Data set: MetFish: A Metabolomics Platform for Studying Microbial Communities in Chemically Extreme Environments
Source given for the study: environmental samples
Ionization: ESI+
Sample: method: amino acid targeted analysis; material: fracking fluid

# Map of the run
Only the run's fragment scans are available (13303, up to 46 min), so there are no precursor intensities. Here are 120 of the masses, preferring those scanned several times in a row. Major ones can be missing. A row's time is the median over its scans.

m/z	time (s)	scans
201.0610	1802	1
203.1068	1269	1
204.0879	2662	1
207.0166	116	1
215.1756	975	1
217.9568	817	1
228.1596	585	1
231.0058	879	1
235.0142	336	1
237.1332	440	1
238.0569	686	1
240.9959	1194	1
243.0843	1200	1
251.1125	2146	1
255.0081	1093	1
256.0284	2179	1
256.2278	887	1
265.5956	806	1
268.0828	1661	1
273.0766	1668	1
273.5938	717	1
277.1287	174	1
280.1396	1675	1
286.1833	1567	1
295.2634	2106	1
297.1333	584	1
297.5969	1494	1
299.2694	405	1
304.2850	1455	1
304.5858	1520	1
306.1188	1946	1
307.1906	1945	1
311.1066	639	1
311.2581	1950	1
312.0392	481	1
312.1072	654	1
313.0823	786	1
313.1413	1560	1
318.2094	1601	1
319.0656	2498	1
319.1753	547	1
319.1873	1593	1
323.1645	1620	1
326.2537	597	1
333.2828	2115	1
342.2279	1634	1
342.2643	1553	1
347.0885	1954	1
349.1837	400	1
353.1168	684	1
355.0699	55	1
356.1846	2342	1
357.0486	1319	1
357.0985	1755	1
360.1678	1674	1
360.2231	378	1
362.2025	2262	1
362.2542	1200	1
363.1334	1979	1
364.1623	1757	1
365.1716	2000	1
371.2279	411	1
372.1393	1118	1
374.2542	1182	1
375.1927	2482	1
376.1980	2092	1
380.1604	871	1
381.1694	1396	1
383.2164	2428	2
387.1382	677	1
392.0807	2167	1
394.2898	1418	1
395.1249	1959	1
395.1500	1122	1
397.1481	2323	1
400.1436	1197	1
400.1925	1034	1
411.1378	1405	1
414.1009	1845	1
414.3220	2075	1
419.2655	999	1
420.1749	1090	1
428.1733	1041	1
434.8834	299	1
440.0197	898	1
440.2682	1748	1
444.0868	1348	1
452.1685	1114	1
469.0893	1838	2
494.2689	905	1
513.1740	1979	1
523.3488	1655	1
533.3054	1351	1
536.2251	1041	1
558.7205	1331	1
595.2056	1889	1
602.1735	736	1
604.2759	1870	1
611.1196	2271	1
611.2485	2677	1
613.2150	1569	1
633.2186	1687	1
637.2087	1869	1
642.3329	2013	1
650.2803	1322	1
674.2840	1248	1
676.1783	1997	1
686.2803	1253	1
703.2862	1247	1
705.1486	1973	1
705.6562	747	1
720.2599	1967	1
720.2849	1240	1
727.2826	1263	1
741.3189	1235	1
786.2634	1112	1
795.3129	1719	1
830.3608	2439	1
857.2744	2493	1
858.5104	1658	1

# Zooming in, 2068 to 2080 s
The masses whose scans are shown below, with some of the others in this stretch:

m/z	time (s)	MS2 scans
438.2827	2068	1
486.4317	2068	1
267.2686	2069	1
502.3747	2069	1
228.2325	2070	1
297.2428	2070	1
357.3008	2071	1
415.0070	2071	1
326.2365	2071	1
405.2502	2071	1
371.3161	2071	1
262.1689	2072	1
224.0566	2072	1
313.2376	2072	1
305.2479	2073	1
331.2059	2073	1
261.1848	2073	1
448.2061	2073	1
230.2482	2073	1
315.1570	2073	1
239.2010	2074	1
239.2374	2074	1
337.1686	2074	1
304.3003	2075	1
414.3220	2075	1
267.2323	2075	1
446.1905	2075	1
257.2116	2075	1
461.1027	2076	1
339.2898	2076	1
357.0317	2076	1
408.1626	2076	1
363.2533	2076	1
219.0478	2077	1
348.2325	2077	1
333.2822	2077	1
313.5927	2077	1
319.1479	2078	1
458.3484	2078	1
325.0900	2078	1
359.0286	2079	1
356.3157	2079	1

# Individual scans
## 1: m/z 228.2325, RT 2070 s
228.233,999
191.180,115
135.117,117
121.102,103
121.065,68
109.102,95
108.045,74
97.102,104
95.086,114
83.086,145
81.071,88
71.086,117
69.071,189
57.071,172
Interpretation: The ion is C14H30NO+.
Peak formulas, by exact mass:
  m/z 57.071 C4H9+ (C10H21NO lost)
  m/z 69.071 C5H9+ (C9H21NO lost)
  m/z 71.086 C5H11+ (C9H19NO lost)
  m/z 81.071 C6H9+
  m/z 83.086 C6H11+ (C8H19NO lost)
  m/z 95.086 C7H11+
  m/z 97.102 C7H13+ (C7H17NO lost)
  m/z 109.102 C8H13+
  m/z 121.102 C9H13+
  m/z 228.233 C14H30NO+ (precursor)

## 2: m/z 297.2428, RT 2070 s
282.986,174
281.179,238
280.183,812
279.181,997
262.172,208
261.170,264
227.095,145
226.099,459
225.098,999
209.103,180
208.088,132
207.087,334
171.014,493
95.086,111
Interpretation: Ion formula probably C18H33O3+. Much of the strong signal is not assigned to this ion.

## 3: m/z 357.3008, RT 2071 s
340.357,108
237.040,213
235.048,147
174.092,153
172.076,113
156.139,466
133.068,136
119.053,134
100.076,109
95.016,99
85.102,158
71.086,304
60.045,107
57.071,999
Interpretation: Ion formula probably C21H41O4+.

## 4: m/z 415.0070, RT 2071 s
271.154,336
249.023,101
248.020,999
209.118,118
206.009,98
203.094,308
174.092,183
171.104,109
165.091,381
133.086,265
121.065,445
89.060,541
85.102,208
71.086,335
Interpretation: By mass alone: 121.065 C8H9O+, 89.060 C4H9O2+, 85.102 C6H13+, 71.086 C5H11+. Often a marker: 89.060 (polyethylene glycol unit); isomers are possible. Formula: undetermined. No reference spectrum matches.

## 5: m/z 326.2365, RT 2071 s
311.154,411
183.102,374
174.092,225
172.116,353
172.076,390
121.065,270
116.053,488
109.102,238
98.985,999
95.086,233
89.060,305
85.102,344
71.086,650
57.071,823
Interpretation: By mass alone: 121.065 C8H9O+, 109.102 C8H13+, 95.086 C7H11+, 89.060 C4H9O2+, 85.102 C6H13+, 71.086 C5H11+, 57.071 C4H9+. Often a marker: 89.060 (polyethylene glycol unit); isomers are possible. Formula: undetermined. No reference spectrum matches.

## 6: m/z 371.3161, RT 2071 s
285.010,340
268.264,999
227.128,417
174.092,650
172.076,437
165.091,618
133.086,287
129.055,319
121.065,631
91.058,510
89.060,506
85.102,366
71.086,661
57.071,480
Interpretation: C22H43O4+; most likely C22H42O4 as [M+H]+. No structure assigned.

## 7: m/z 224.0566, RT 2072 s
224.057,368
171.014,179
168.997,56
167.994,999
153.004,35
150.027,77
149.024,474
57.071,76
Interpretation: C11H14NS2+; most likely C11H13NS2 as [M+H]+. No structure assigned. Likely class: Benzothiazoles.
Peak formulas, by exact mass:
  m/z 57.071 C4H9+ (C7H5NS2 lost)
  m/z 167.994 C7H6NS2+ (C4H8 lost)
  m/z 224.057 C11H14NS2+ (precursor)
Candidates for C11H13NS2 [M+H]+, with the chance of each:
  0.15 Butylcaptax, CCCCSc1nc2ccccc2s1
  0.07 2-tert-butylsulfanyl-1,3-benzothiazole, CC(C)(C)Sc1nc2ccccc2s1
  0.06 2-(2-methylpropylsulfanyl)-1,3-benzothiazole, CC(C)CSc1nc2ccccc2s1
  0.72 something else

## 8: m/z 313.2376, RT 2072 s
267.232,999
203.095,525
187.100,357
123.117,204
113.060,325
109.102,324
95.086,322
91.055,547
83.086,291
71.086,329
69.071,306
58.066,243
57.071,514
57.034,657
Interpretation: C18H33O4+; most likely C18H32O4 as [M+H]+. No structure assigned.
Peak formulas, by exact mass:
  m/z 57.034 C3H5O+
  m/z 57.071 C4H9+
  m/z 69.071 C5H9+
  m/z 71.086 C5H11+
  m/z 83.086 C6H11+
  m/z 91.055 C7H7+
  m/z 95.086 C7H11+
  m/z 109.102 C8H13+
  m/z 113.060 C6H9O2+
  m/z 123.117 C9H15+ (C9H18O4 lost)
  m/z 267.232 C17H31O2+ (CH2O2 lost)

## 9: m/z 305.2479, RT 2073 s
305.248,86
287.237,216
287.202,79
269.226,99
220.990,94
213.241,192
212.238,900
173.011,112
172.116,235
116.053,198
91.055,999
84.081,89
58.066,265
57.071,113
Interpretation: C20H33O2+; most likely C20H32O2 as [M+H]+. No structure assigned.

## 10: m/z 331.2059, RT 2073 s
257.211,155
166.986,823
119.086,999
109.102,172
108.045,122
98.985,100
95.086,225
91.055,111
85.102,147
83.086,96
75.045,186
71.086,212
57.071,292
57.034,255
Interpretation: Ion formula probably C16H31N2O3S+. This spectrum alone may not be enough to confirm it.
Peak formulas, by exact mass:
  m/z 57.034 C3H5O+
  m/z 57.071 C4H9+
  m/z 71.086 C5H11+
  m/z 75.045 C3H7O2+
  m/z 83.086 C6H11+
  m/z 85.102 C6H13+
  m/z 91.055 C7H7+
  m/z 95.086 C7H11+
  m/z 108.045 C6H6NO+
  m/z 109.102 C8H13+
  m/z 119.086 C9H11+
  m/z 257.211 C15H29O3+ (CH2N2S lost)

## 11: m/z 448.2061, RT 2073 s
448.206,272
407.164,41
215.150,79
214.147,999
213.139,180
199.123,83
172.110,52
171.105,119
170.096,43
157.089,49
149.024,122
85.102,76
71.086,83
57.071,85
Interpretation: By mass alone: 85.102 C6H13+, 71.086 C5H11+, 57.071 C4H9+. Formula: undetermined. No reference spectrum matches.

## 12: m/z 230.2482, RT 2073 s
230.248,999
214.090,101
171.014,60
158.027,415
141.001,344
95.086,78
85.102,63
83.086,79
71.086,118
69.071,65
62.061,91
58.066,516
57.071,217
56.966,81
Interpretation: The ion is C14H32NO+.
Peak formulas, by exact mass:
  m/z 57.071 C4H9+ (C10H23NO lost)
  m/z 69.071 C5H9+
  m/z 71.086 C5H11+ (C9H21NO lost)
  m/z 83.086 C6H11+
  m/z 85.102 C6H13+ (C8H19NO lost)
  m/z 95.086 C7H11+
  m/z 230.248 C14H32NO+ (precursor)

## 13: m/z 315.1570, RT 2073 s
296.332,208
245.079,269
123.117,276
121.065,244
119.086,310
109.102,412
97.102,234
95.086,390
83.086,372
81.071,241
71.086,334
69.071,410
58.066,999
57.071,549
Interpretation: Ion formula probably C17H24NaO4+.
Peak formulas, by exact mass:
  m/z 57.071 C4H9+
  m/z 69.071 C5H9+
  m/z 71.086 C5H11+
  m/z 81.071 C6H9+
  m/z 83.086 C6H11+
  m/z 95.086 C7H11+
  m/z 97.102 C7H13+
  m/z 109.102 C8H13+
  m/z 119.086 C9H11+ (C8H13NaO4 lost)
  m/z 121.065 C8H9O+ (C9H15NaO3 lost)
  m/z 123.117 C9H15+ (C8H9NaO4 lost)
  m/z 245.079 C12H14NaO4+ (C5H10 lost)

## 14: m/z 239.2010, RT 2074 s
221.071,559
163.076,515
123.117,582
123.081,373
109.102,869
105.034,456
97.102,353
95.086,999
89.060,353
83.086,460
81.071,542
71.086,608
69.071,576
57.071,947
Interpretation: The ion is C15H27O2+.
Peak formulas, by exact mass:
  m/z 57.071 C4H9+ (C11H18O2 lost)
  m/z 69.071 C5H9+ (C10H18O2 lost)
  m/z 71.086 C5H11+ (C10H16O2 lost)
  m/z 81.071 C6H9+ (C9H18O2 lost)
  m/z 83.086 C6H11+ (C9H16O2 lost)
  m/z 95.086 C7H11+ (C8H16O2 lost)
  m/z 97.102 C7H13+ (C8H14O2 lost)
  m/z 109.102 C8H13+ (C7H14O2 lost)
  m/z 123.081 C8H11O+ (C7H16O lost)
  m/z 123.117 C9H15+ (C6H12O2 lost)

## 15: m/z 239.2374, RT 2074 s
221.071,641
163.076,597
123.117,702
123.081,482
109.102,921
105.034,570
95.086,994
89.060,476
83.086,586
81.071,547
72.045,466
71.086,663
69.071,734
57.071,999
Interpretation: The ion is C16H31O+.
Peak formulas, by exact mass:
  m/z 57.071 C4H9+ (C12H22O lost)
  m/z 69.071 C5H9+ (C11H22O lost)
  m/z 71.086 C5H11+ (C11H20O lost)
  m/z 81.071 C6H9+ (C10H22O lost)
  m/z 83.086 C6H11+ (C10H20O lost)
  m/z 95.086 C7H11+ (C9H20O lost)
  m/z 109.102 C8H13+ (C8H18O lost)
  m/z 123.117 C9H15+ (C7H16O lost)
Candidates, with the chance of each:
  0.16 Palmitic acid, CCCCCCCCCCCCCCCC(=O)O as [M+H-H2O]+
  0.08 Hexadec-8-en-2-one, CCCCCCCC=CCCCCCC(C)=O as [M+H]+
  0.04 2-hydroxy-2-methylpentadecan-4-one, CCCCCCCCCCCC(=O)CC(C)(C)O as [M+H-H2O]+
  0.72 something else

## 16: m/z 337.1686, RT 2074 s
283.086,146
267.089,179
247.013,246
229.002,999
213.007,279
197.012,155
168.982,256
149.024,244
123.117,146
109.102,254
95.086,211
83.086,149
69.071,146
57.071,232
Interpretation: By mass alone: 123.117 C9H15+, 109.102 C8H13+, 95.086 C7H11+, 83.086 C6H11+, 69.071 C5H9+, 57.071 C4H9+. Formula: undetermined. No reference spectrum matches.

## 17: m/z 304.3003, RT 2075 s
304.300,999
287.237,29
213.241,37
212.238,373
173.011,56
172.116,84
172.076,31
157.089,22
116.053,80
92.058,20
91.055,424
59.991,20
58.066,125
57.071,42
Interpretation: [M]+ of C21H38N; probably Benzododecinium, CCCCCCCCCCCC[N+](C)(C)Cc1ccccc1 or a near isomer. Likely class: Benzene and substituted derivatives.
Peak formulas, by exact mass:
  m/z 57.071 C4H9+
  m/z 58.066 C3H8N+
  m/z 91.055 C7H7+
  m/z 212.238 C14H30N+ (C7H8 lost)
  m/z 304.300 C21H38N+ (precursor)

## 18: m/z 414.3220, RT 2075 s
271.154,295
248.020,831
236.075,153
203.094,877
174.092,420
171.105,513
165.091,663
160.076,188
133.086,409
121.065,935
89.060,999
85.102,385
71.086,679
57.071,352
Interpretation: The ion is C23H44NO5+.
Peak formulas, by exact mass:
  m/z 57.071 C4H9+
  m/z 71.086 C5H11+
  m/z 85.102 C6H13+
  m/z 121.065 C8H9O+
  m/z 160.076 C10H10NO+
  m/z 165.091 C10H13O2+
  m/z 271.154 C14H23O5+ (C9H21N lost)

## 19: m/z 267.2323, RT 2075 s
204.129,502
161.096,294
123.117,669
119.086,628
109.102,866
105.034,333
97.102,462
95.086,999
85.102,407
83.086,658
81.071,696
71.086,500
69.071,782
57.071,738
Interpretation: The ion is C17H31O2+.
Peak formulas, by exact mass:
  m/z 57.071 C4H9+
  m/z 69.071 C5H9+ (C12H22O2 lost)
  m/z 71.086 C5H11+ (C12H20O2 lost)
  m/z 81.071 C6H9+ (C11H22O2 lost)
  m/z 83.086 C6H11+ (C11H20O2 lost)
  m/z 85.102 C6H13+ (C11H18O2 lost)
  m/z 95.086 C7H11+ (C10H20O2 lost)
  m/z 97.102 C7H13+ (C10H18O2 lost)
  m/z 109.102 C8H13+ (C9H18O2 lost)
  m/z 119.086 C9H11+
  m/z 123.117 C9H15+ (C8H16O2 lost)

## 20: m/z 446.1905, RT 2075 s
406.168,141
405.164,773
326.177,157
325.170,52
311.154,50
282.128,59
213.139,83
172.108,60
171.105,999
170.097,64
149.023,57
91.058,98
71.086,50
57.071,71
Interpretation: Ion formula probably C26H28N3O2S+. Another ion of the same compound would help confirm this.
Peak formulas, by exact mass:
  m/z 57.071 C4H9+
  m/z 71.086 C5H11+
  m/z 91.058 C4H11S+
  m/z 213.139 C14H17N2+
  m/z 405.164 C24H25N2O2S+ (C2H3N lost)

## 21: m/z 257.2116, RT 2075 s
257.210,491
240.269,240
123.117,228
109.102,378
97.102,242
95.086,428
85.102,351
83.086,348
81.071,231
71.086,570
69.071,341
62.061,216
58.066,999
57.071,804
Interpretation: The ion is C15H29O3+. Likely class: Glycerolipids.
Peak formulas, by exact mass:
  m/z 57.071 C4H9+
  m/z 69.071 C5H9+ (C10H20O3 lost)
  m/z 71.086 C5H11+ (C10H18O3 lost)
  m/z 81.071 C6H9+ (C9H20O3 lost)
  m/z 83.086 C6H11+ (C9H18O3 lost)
  m/z 85.102 C6H13+ (C9H16O3 lost)
  m/z 95.086 C7H11+ (C8H18O3 lost)
  m/z 97.102 C7H13+ (C8H16O3 lost)
  m/z 109.102 C8H13+ (C7H16O3 lost)
  m/z 123.117 C9H15+ (C6H14O3 lost)
  m/z 257.210 C15H29O3+ (precursor)

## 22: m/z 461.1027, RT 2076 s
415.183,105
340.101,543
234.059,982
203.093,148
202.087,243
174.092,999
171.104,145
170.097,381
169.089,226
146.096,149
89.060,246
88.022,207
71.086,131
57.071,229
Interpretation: By mass alone: 89.060 C4H9O2+, 71.086 C5H11+, 57.071 C4H9+. Often a marker: 89.060 (polyethylene glycol unit); isomers are possible. Formula: undetermined. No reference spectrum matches.

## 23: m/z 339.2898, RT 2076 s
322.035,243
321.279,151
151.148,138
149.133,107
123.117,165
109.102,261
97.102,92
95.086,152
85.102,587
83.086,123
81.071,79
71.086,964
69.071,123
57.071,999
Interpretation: The ion is C21H39O3+.
Peak formulas, by exact mass:
  m/z 57.071 C4H9+
  m/z 69.071 C5H9+
  m/z 71.086 C5H11+
  m/z 81.071 C6H9+
  m/z 83.086 C6H11+
  m/z 85.102 C6H13+
  m/z 95.086 C7H11+
  m/z 97.102 C7H13+
  m/z 109.102 C8H13+
  m/z 123.117 C9H15+
  m/z 149.133 C11H17+ (C10H22O3 lost)
  m/z 151.148 C11H19+ (C10H20O3 lost)

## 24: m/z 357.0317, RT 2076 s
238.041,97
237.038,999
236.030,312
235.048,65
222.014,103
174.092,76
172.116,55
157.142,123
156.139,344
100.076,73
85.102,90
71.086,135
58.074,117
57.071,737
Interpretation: By mass alone: 100.076 C5H10NO+, 85.102 C6H13+, 71.086 C5H11+, 57.071 C4H9+. Formula: undetermined. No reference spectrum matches.

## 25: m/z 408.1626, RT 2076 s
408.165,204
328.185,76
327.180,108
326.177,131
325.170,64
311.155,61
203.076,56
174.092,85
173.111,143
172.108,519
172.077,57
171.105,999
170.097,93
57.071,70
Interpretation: By mass alone: 57.071 C4H9+. Formula: undetermined. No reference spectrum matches.

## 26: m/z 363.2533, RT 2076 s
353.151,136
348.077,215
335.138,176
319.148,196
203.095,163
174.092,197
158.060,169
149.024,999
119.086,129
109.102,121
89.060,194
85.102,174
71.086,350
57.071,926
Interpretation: Tentatively Diheptyl phthalate, CCCCCCCOC(=O)c1ccccc1C(=O)OCCCCCCC or a related isomer (C22H34O4, [M+H]+). Likely class: Benzene and substituted derivatives.
Peak formulas, by exact mass:
  m/z 57.071 C4H9+
  m/z 71.086 C5H11+
  m/z 85.102 C6H13+
  m/z 109.102 C8H13+
  m/z 119.086 C9H11+
  m/z 149.024 C8H5O3+

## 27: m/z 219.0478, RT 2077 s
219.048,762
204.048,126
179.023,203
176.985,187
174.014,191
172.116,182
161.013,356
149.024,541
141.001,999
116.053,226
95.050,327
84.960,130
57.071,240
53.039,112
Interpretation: Tentatively Diphenylsulfone, O=S(=O)(c1ccccc1)c1ccccc1 or a related isomer (C12H10O2S, [M+H]+).

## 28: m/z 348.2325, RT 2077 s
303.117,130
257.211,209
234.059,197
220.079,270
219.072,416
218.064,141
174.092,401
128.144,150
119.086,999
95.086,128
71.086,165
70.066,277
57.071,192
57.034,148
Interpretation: By mass alone: 128.144 C8H18N+, 119.086 C9H11+, 95.086 C7H11+, 71.086 C5H11+, 70.066 C4H8N+, 57.071 C4H9+, 57.034 C3H5O+. Often a marker: 70.066 (proline immonium); isomers are possible. Formula: undetermined. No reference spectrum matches.

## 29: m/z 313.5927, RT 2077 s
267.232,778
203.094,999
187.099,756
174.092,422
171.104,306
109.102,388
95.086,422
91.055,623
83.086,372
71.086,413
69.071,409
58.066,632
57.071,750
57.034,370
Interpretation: By mass alone: 109.102 C8H13+, 95.086 C7H11+, 91.055 C7H7+, 83.086 C6H11+, 71.086 C5H11+, 69.071 C5H9+, 58.066 C3H8N+, 57.071 C4H9+, 57.034 C3H5O+. Often a marker: 91.055 (benzyl or tropylium); isomers are possible. Formula: undetermined. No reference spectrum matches.

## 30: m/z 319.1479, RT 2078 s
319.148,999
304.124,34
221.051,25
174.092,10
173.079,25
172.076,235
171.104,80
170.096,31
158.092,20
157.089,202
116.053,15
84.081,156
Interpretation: The ion is C17H23N2O2S+. Likely class: Naphthalenes.
Peak formulas, by exact mass:
  m/z 84.081 C5H10N+
  m/z 116.053 C5H10NS+
  m/z 157.089 C11H11N+•
  m/z 172.076 C11H10NO+ (C6H13NOS lost)
  m/z 221.051 C11H11NO2S+•
  m/z 304.124 C16H20N2O2S+•
  m/z 319.148 C17H23N2O2S+ (precursor)

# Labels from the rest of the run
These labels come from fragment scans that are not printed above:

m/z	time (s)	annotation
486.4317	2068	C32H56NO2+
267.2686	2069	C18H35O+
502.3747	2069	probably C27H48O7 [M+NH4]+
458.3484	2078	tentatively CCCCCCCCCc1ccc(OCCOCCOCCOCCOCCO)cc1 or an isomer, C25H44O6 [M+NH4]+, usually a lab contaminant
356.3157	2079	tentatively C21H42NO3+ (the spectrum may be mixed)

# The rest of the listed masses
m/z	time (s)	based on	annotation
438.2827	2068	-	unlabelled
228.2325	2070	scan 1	C14H30NO+
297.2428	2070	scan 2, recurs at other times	tentatively C18H33O3+ (the spectrum may be mixed) (perhaps background, or a peak's tail)
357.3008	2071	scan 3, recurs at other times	tentatively C21H41O4+ (perhaps background, or a peak's tail)
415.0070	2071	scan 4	unlabelled
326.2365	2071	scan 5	unlabelled
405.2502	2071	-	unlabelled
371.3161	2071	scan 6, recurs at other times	probably C22H42O4 [M+H]+ (perhaps background, or a peak's tail)
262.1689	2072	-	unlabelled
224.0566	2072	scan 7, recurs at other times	probably C11H13NS2 [M+H]+ (perhaps background, or a peak's tail)
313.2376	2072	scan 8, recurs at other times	probably C18H32O4 [M+H]+ (perhaps background, or a peak's tail)
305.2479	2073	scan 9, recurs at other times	probably C20H32O2 [M+H]+ (perhaps background, or a peak's tail)
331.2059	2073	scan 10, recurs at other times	tentatively C16H31N2O3S+ (perhaps background, or a peak's tail)
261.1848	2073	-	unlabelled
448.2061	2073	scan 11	unlabelled
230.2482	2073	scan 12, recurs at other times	C14H32NO+ (perhaps background, or a peak's tail)
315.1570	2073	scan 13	tentatively C17H24NaO4+
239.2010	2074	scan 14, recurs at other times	C15H27O2+ (perhaps background, or a peak's tail)
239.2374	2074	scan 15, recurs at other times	C16H31O+ (perhaps background, or a peak's tail)
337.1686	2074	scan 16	unlabelled
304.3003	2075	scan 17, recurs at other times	likely Benzododecinium or an isomer, C21H38N [M]+, usually a lab contaminant (perhaps background, or a peak's tail)
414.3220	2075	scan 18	C23H44NO5+
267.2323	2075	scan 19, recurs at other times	C17H31O2+ (perhaps background, or a peak's tail)
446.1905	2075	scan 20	tentatively C26H28N3O2S+
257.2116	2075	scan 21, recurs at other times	C15H29O3+ (perhaps background, or a peak's tail)
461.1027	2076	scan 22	unlabelled
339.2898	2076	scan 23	C21H39O3+
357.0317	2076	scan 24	unlabelled
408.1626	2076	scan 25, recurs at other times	unlabelled (perhaps background, or a peak's tail)
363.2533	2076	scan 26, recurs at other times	tentatively Diheptyl phthalate or an isomer, C22H34O4 [M+H]+, usually a lab contaminant (perhaps background, or a peak's tail)
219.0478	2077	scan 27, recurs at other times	tentatively Diphenylsulfone or an isomer, C12H10O2S [M+H]+, usually a lab contaminant (perhaps background, or a peak's tail)
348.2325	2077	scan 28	unlabelled
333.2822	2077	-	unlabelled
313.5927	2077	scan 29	unlabelled
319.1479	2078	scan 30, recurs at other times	C17H23N2O2S+ (perhaps background, or a peak's tail)
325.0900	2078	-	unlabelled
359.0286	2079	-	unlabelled